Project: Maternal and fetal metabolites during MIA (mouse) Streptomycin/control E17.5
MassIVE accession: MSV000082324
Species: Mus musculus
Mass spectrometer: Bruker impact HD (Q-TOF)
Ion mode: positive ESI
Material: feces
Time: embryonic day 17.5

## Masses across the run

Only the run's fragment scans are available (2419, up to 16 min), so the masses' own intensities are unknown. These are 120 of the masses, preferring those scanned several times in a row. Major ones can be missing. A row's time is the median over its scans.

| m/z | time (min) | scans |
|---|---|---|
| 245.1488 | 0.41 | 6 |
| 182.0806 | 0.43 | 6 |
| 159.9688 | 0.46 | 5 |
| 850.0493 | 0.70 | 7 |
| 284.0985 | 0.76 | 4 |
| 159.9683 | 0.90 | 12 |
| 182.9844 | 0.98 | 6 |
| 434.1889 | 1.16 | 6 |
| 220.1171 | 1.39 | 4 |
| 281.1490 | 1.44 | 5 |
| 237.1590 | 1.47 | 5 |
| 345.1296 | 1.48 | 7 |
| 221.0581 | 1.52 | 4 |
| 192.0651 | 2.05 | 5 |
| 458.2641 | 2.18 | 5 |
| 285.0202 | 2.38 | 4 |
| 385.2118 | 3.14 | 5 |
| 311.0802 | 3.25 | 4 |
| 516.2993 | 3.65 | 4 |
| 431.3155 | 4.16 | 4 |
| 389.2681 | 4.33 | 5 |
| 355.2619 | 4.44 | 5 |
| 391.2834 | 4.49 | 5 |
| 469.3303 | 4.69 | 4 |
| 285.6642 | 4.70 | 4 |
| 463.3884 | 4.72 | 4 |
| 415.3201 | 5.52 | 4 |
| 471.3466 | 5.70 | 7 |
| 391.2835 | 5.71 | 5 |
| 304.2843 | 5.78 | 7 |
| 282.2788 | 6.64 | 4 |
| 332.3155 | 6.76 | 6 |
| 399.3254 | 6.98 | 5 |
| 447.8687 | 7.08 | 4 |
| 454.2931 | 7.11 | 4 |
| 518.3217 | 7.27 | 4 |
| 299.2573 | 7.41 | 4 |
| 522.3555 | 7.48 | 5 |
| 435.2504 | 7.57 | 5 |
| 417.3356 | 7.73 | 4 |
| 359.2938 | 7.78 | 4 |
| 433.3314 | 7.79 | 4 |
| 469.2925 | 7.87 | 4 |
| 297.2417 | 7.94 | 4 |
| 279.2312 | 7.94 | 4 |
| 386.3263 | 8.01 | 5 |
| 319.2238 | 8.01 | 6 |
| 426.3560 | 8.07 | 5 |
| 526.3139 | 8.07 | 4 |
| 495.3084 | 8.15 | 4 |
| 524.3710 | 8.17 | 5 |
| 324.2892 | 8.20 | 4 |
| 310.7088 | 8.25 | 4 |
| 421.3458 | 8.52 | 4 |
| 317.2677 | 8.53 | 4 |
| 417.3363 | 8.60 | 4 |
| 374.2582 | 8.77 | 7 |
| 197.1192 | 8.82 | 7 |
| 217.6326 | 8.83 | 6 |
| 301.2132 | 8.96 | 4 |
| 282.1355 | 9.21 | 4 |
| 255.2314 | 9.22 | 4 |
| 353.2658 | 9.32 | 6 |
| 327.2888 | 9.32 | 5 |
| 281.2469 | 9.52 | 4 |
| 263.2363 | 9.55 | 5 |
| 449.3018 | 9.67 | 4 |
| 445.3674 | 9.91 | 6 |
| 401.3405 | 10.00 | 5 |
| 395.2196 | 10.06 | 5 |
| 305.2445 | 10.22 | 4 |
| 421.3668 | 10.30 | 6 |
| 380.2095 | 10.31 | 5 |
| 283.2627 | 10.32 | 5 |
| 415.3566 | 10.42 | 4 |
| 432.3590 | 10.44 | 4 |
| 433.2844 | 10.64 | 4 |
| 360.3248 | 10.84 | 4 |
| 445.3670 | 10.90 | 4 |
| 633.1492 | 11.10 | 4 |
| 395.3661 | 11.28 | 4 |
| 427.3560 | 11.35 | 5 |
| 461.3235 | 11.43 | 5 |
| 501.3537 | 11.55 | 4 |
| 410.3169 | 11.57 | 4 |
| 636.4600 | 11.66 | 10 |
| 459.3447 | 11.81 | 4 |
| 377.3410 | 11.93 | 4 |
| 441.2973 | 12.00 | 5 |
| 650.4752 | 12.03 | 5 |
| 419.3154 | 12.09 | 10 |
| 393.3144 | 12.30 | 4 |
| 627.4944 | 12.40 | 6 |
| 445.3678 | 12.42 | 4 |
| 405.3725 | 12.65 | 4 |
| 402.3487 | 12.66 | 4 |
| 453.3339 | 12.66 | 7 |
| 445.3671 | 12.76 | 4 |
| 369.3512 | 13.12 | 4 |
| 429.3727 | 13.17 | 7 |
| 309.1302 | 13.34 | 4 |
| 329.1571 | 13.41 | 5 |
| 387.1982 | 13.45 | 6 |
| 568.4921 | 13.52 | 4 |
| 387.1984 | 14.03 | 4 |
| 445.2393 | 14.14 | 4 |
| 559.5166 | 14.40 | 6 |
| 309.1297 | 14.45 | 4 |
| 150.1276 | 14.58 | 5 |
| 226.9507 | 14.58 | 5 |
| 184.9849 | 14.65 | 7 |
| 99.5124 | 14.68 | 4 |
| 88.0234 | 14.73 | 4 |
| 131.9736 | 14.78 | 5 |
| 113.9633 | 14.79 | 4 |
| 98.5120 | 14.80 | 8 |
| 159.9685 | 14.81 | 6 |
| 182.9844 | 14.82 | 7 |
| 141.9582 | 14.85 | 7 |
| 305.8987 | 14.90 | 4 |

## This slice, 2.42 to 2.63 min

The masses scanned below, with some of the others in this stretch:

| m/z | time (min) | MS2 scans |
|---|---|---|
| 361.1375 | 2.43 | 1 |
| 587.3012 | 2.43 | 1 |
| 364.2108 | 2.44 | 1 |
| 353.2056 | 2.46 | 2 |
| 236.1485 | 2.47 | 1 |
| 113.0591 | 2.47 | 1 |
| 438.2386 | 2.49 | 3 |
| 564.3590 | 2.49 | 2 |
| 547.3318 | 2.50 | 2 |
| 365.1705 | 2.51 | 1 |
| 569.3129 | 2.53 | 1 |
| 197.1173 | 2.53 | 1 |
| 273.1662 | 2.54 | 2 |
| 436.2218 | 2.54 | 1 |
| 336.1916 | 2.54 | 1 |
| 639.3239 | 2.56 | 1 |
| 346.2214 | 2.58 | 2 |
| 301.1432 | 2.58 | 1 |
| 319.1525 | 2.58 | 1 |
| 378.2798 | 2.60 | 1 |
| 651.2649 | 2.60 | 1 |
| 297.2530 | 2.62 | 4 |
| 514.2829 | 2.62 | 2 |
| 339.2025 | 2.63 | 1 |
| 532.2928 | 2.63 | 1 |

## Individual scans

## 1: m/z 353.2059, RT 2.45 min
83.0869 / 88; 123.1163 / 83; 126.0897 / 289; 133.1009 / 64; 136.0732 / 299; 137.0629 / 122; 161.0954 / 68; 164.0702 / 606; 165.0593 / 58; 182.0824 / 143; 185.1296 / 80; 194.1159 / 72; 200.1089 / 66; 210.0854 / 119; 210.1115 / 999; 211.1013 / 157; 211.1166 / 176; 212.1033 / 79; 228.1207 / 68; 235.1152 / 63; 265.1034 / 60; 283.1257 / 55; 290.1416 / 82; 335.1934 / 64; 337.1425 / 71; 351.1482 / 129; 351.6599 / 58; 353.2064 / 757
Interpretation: Formula candidates: C18H29N2O5+ 0.58. The first would be C18H28N2O5 as [M+H]+. Under C18H29N2O5+: peaks explained: 210.1115 C11H16NO3+, 164.0702 C9H10NO2+, 161.0954 C11H13O+, 133.1009 C10H13+, 123.1163 C9H15+. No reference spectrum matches.

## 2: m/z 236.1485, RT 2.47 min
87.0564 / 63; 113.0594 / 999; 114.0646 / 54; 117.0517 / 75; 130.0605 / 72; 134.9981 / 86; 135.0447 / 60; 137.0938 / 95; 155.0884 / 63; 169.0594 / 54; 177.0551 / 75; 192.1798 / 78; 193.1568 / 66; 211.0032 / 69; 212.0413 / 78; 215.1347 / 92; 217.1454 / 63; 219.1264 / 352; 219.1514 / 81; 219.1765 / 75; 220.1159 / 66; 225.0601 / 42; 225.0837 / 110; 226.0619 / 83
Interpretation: Best ion formula, uncertain: C10H22NO5+.
Fragment ions: 113.0594 C6H9O2+

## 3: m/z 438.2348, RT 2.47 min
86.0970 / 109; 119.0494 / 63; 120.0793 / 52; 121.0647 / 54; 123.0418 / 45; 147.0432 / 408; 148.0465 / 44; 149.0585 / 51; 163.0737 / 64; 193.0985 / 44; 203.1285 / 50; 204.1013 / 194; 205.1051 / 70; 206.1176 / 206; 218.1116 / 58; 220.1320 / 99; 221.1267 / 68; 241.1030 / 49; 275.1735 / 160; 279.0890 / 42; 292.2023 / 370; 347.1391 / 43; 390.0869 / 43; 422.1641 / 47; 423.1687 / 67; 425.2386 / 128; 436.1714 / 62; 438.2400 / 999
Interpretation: Low-mass fragments fit 121.0647 C8H9O+. No confident formula. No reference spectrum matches.

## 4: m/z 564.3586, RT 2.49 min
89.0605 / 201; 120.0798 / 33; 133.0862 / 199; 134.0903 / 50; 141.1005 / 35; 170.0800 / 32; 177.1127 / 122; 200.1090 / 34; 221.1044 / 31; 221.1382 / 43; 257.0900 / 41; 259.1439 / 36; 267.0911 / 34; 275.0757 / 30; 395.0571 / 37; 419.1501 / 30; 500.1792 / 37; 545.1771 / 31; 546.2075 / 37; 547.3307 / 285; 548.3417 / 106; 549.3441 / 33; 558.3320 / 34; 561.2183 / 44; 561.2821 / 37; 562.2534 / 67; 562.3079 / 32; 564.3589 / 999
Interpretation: Likely dodecaethylene glycol, OCCOCCOCCOCCOCCOCCOCCOCCOCCOCCOCCOCCO (C24H50O13, [M+NH4]+).

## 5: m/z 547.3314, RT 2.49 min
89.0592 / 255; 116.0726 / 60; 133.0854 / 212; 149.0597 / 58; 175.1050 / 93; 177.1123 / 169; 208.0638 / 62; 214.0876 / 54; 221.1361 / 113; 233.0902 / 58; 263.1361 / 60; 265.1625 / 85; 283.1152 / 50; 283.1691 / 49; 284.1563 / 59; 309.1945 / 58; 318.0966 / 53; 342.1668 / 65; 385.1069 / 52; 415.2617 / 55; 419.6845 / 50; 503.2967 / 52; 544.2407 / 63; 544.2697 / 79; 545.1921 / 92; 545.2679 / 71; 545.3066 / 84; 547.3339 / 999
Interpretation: Comes out with scan 4, and together they fit one molecule, C24H50O13, as [M+NH4]+ there and [M+H]+ here. Tentatively dodecaethylene glycol, OCCOCCOCCOCCOCCOCCOCCOCCOCCOCCOCCOCCO (C24H50O13, [M+H]+).

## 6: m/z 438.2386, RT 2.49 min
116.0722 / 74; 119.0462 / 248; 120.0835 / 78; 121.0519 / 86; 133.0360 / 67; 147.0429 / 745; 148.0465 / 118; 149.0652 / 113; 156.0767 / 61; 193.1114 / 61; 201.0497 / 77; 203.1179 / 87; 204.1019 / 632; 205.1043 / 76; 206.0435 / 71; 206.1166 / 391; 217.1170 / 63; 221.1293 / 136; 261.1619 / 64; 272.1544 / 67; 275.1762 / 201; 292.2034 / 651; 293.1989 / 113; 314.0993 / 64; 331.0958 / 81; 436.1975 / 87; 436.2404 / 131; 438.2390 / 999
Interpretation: Likely Dicoumaroyl Spermidine, O=C(C=Cc1ccc(O)cc1)NCCCCNCCCNC(=O)C=Cc1ccc(O)cc1 (C25H31N3O4, [M+H]+).
Fragment ions: 121.0519 C7H7NO+•; 147.0429 C9H7O2+ coumaroyl acylium; 156.0767 C6H10N3O2+; 203.1179 C12H15N2O+; 204.1019 C12H14NO2+; 206.0435 C10H8NO4+; 206.1166 C12H16NO2+; 217.1170 C9H17N2O4+; 292.2034 C18H28O3+•; 293.1989 C17H27NO3+•; 438.2390 C25H32N3O4+ precursor
Candidates for C25H31N3O4 [M+H]+, with the chance of each: Dicoumaroyl Spermidine, O=C(C=Cc1ccc(O)cc1)NCCCCNCCCNC(=O)C=Cc1ccc(O)cc1 (82%); none of these (18%)

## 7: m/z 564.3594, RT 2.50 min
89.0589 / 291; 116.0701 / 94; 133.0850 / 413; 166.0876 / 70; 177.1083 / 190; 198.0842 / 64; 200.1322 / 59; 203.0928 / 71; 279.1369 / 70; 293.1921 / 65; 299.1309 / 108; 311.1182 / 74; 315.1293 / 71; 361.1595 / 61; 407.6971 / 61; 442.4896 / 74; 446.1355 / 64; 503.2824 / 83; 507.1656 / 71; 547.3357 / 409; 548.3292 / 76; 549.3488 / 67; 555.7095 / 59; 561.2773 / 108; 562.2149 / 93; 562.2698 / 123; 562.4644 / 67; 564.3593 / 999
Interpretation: Ion formula C24H54NO13+; adduct and structure open. A better scan would help confirm this.

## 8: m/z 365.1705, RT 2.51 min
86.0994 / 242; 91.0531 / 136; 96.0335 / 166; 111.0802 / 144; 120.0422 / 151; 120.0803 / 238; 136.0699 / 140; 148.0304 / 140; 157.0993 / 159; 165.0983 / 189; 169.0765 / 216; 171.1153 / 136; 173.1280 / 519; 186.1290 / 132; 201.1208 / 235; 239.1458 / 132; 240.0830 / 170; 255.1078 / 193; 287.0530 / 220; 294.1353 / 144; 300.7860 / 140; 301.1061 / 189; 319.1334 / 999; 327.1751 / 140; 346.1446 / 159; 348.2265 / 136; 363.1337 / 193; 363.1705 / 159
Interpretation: Low-mass fragments fit 173.1280 C8H17N2O2+, 120.0803 C8H10N+, 111.0802 C7H11O+. No confident formula. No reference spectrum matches.

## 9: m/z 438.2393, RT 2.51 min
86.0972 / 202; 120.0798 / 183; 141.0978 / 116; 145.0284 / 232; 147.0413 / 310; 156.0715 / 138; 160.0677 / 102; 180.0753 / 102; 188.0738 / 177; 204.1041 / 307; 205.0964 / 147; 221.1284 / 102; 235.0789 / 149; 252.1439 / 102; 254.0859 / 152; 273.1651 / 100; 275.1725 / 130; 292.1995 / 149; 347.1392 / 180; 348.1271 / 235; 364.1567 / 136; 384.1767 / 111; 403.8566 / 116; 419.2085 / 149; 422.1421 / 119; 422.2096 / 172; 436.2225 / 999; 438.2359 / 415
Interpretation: Ion formula C25H32N3O4+; adduct and structure open. A better scan would help confirm this.

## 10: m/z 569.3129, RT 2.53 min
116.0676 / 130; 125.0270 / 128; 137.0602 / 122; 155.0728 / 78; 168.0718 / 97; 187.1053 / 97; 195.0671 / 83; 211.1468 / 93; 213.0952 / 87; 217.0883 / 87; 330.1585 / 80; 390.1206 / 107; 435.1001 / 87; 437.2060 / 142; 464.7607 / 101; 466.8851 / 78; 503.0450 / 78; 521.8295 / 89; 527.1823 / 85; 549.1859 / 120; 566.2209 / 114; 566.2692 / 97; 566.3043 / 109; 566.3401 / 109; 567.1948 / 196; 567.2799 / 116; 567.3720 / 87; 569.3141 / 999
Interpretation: Elutes with scan 4, and together they fit one molecule, C24H50O13, as [M+NH4]+ there and [M+Na]+ here. So this ion is probably C24H50NaO13+.

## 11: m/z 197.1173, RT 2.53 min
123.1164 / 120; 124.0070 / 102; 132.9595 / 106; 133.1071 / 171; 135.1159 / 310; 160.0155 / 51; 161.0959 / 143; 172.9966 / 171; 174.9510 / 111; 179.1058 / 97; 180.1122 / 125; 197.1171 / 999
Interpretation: Tentatively Loliolide, CC1(C)CC(O)CC2(C)OC(=O)C=C12 (C11H16O3, [M+H]+).

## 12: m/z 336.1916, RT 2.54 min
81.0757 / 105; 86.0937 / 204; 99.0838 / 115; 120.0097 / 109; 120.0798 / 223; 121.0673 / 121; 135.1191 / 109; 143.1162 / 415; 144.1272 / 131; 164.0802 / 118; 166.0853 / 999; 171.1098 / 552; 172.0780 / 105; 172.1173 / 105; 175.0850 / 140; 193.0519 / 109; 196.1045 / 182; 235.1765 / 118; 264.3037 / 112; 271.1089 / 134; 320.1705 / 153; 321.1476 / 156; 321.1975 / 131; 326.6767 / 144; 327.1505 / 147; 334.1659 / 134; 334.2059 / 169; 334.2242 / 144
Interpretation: Best ion formula, uncertain: C17H26N3O4+. Much of the strong signal is not assigned to this ion.

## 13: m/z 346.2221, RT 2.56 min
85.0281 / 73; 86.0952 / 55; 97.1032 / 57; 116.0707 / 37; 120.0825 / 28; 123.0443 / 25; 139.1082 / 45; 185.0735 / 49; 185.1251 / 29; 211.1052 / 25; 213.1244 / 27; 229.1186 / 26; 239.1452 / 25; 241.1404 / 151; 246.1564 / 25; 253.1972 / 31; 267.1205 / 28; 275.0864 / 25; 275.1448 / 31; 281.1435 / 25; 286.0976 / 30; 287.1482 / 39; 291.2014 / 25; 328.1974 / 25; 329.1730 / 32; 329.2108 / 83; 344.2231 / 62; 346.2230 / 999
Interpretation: Neutral losses: C3H9N to 287.1482. Low-mass fragments fit 123.0443 C7H7O2+, 116.0707 C5H10NO2+, 85.0281 C4H5O2+. No confident formula. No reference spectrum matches.

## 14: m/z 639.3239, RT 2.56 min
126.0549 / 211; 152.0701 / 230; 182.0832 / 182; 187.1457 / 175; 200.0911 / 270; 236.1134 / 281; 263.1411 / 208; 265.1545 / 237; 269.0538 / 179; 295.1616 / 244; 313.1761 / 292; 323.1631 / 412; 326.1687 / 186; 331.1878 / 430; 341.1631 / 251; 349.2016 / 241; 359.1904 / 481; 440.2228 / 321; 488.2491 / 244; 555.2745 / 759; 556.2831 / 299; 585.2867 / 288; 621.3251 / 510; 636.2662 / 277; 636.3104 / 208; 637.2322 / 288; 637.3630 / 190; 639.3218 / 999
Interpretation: Low-mass fragments fit 152.0701 C8H10NO2+, 126.0549 C6H8NO2+. No confident formula. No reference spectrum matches.

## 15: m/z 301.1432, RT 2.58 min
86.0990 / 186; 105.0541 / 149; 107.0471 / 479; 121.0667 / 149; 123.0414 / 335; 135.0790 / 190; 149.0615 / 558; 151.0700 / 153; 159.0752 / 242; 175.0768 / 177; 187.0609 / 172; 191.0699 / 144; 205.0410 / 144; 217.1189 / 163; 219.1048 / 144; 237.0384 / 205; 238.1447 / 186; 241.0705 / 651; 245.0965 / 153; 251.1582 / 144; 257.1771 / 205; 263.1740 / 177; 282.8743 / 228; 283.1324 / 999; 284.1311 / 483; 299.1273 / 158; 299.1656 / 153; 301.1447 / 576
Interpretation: Neutral losses: H2O to 283.1324. Low-mass fragments fit 105.0541 C4H9O3+. No confident formula. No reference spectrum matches.

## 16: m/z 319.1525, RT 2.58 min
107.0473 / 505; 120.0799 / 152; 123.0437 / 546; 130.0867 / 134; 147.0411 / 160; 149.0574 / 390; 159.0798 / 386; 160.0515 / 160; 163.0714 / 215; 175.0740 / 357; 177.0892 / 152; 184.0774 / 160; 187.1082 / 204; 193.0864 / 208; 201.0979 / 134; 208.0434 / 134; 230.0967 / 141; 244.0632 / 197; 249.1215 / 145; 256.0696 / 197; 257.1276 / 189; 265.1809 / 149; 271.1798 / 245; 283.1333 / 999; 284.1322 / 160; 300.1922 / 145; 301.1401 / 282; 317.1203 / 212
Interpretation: Low-mass fragments fit 123.0437 C7H7O2+, 120.0799 C8H10N+. No confident formula. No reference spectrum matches.

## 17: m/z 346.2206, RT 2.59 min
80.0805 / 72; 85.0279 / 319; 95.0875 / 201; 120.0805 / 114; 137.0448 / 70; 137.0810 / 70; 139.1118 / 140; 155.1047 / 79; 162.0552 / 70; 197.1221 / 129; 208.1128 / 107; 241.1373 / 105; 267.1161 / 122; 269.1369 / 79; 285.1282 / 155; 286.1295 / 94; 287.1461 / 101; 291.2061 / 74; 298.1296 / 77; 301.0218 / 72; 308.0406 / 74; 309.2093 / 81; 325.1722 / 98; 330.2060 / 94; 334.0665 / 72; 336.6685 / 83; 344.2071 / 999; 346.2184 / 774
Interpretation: Neutral losses: C3H9N to 287.1461. Low-mass fragments fit 139.1118 C9H15O+, 120.0805 C8H10N+, 85.0279 C4H5O2+. Formula candidates: C17H32NO6+ 0.10. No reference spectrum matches.

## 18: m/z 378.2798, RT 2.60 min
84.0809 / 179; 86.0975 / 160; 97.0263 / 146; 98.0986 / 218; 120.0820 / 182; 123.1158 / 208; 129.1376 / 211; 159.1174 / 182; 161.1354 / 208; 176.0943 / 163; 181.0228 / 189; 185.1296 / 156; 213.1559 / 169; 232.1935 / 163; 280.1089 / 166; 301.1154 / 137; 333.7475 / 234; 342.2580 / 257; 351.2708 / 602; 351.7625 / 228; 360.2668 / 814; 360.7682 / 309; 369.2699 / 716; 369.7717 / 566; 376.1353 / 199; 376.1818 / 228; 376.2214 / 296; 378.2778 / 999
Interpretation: Neutral losses: 2 H2O to 342.2580. Low-mass fragments fit 84.0809 C5H10N+. No confident formula. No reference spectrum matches.

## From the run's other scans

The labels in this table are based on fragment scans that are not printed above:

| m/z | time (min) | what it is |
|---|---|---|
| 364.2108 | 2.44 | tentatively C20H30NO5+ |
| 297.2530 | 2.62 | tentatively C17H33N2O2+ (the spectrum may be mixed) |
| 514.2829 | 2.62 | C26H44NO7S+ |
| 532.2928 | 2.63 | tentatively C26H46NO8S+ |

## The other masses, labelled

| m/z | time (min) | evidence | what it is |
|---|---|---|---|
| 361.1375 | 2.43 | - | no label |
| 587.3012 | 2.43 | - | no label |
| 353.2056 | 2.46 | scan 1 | no label |
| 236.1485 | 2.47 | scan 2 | tentatively C10H22NO5+ |
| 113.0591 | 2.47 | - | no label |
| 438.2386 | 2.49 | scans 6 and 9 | likely Dicoumaroyl Spermidine, C25H31N3O4 [M+H]+ |
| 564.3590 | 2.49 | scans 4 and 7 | likely dodecaethylene glycol, C24H50O13 [M+NH4]+, usually a lab contaminant |
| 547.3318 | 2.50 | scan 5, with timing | probably [M+H]+ of the molecule that gives 564.3590 (likely dodecaethylene glycol), usually a lab contaminant |
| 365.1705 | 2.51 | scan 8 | no label |
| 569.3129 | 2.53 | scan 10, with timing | probably [M+Na]+ of the molecule that gives 564.3590 (likely dodecaethylene glycol), usually a lab contaminant |
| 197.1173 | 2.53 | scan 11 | tentatively Loliolide, C11H16O3 [M+H]+ |
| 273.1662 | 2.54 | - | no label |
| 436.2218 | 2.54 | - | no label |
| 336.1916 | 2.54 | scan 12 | tentatively C17H26N3O4+ (the spectrum may be mixed) |
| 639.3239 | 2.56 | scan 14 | no label |
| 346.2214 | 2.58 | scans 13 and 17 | no label |
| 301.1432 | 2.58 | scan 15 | no label |
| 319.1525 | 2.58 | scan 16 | no label |
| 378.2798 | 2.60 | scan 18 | no label |
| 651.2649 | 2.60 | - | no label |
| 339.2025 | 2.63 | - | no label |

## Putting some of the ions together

- At 2.49 min, 3 masses probably come from one molecule, likely dodecaethylene glycol (C24H50O13), usually a lab contaminant: 564.3590 [M+NH4]+, 547.3318 [M+H]+ and 569.3129 [M+Na]+.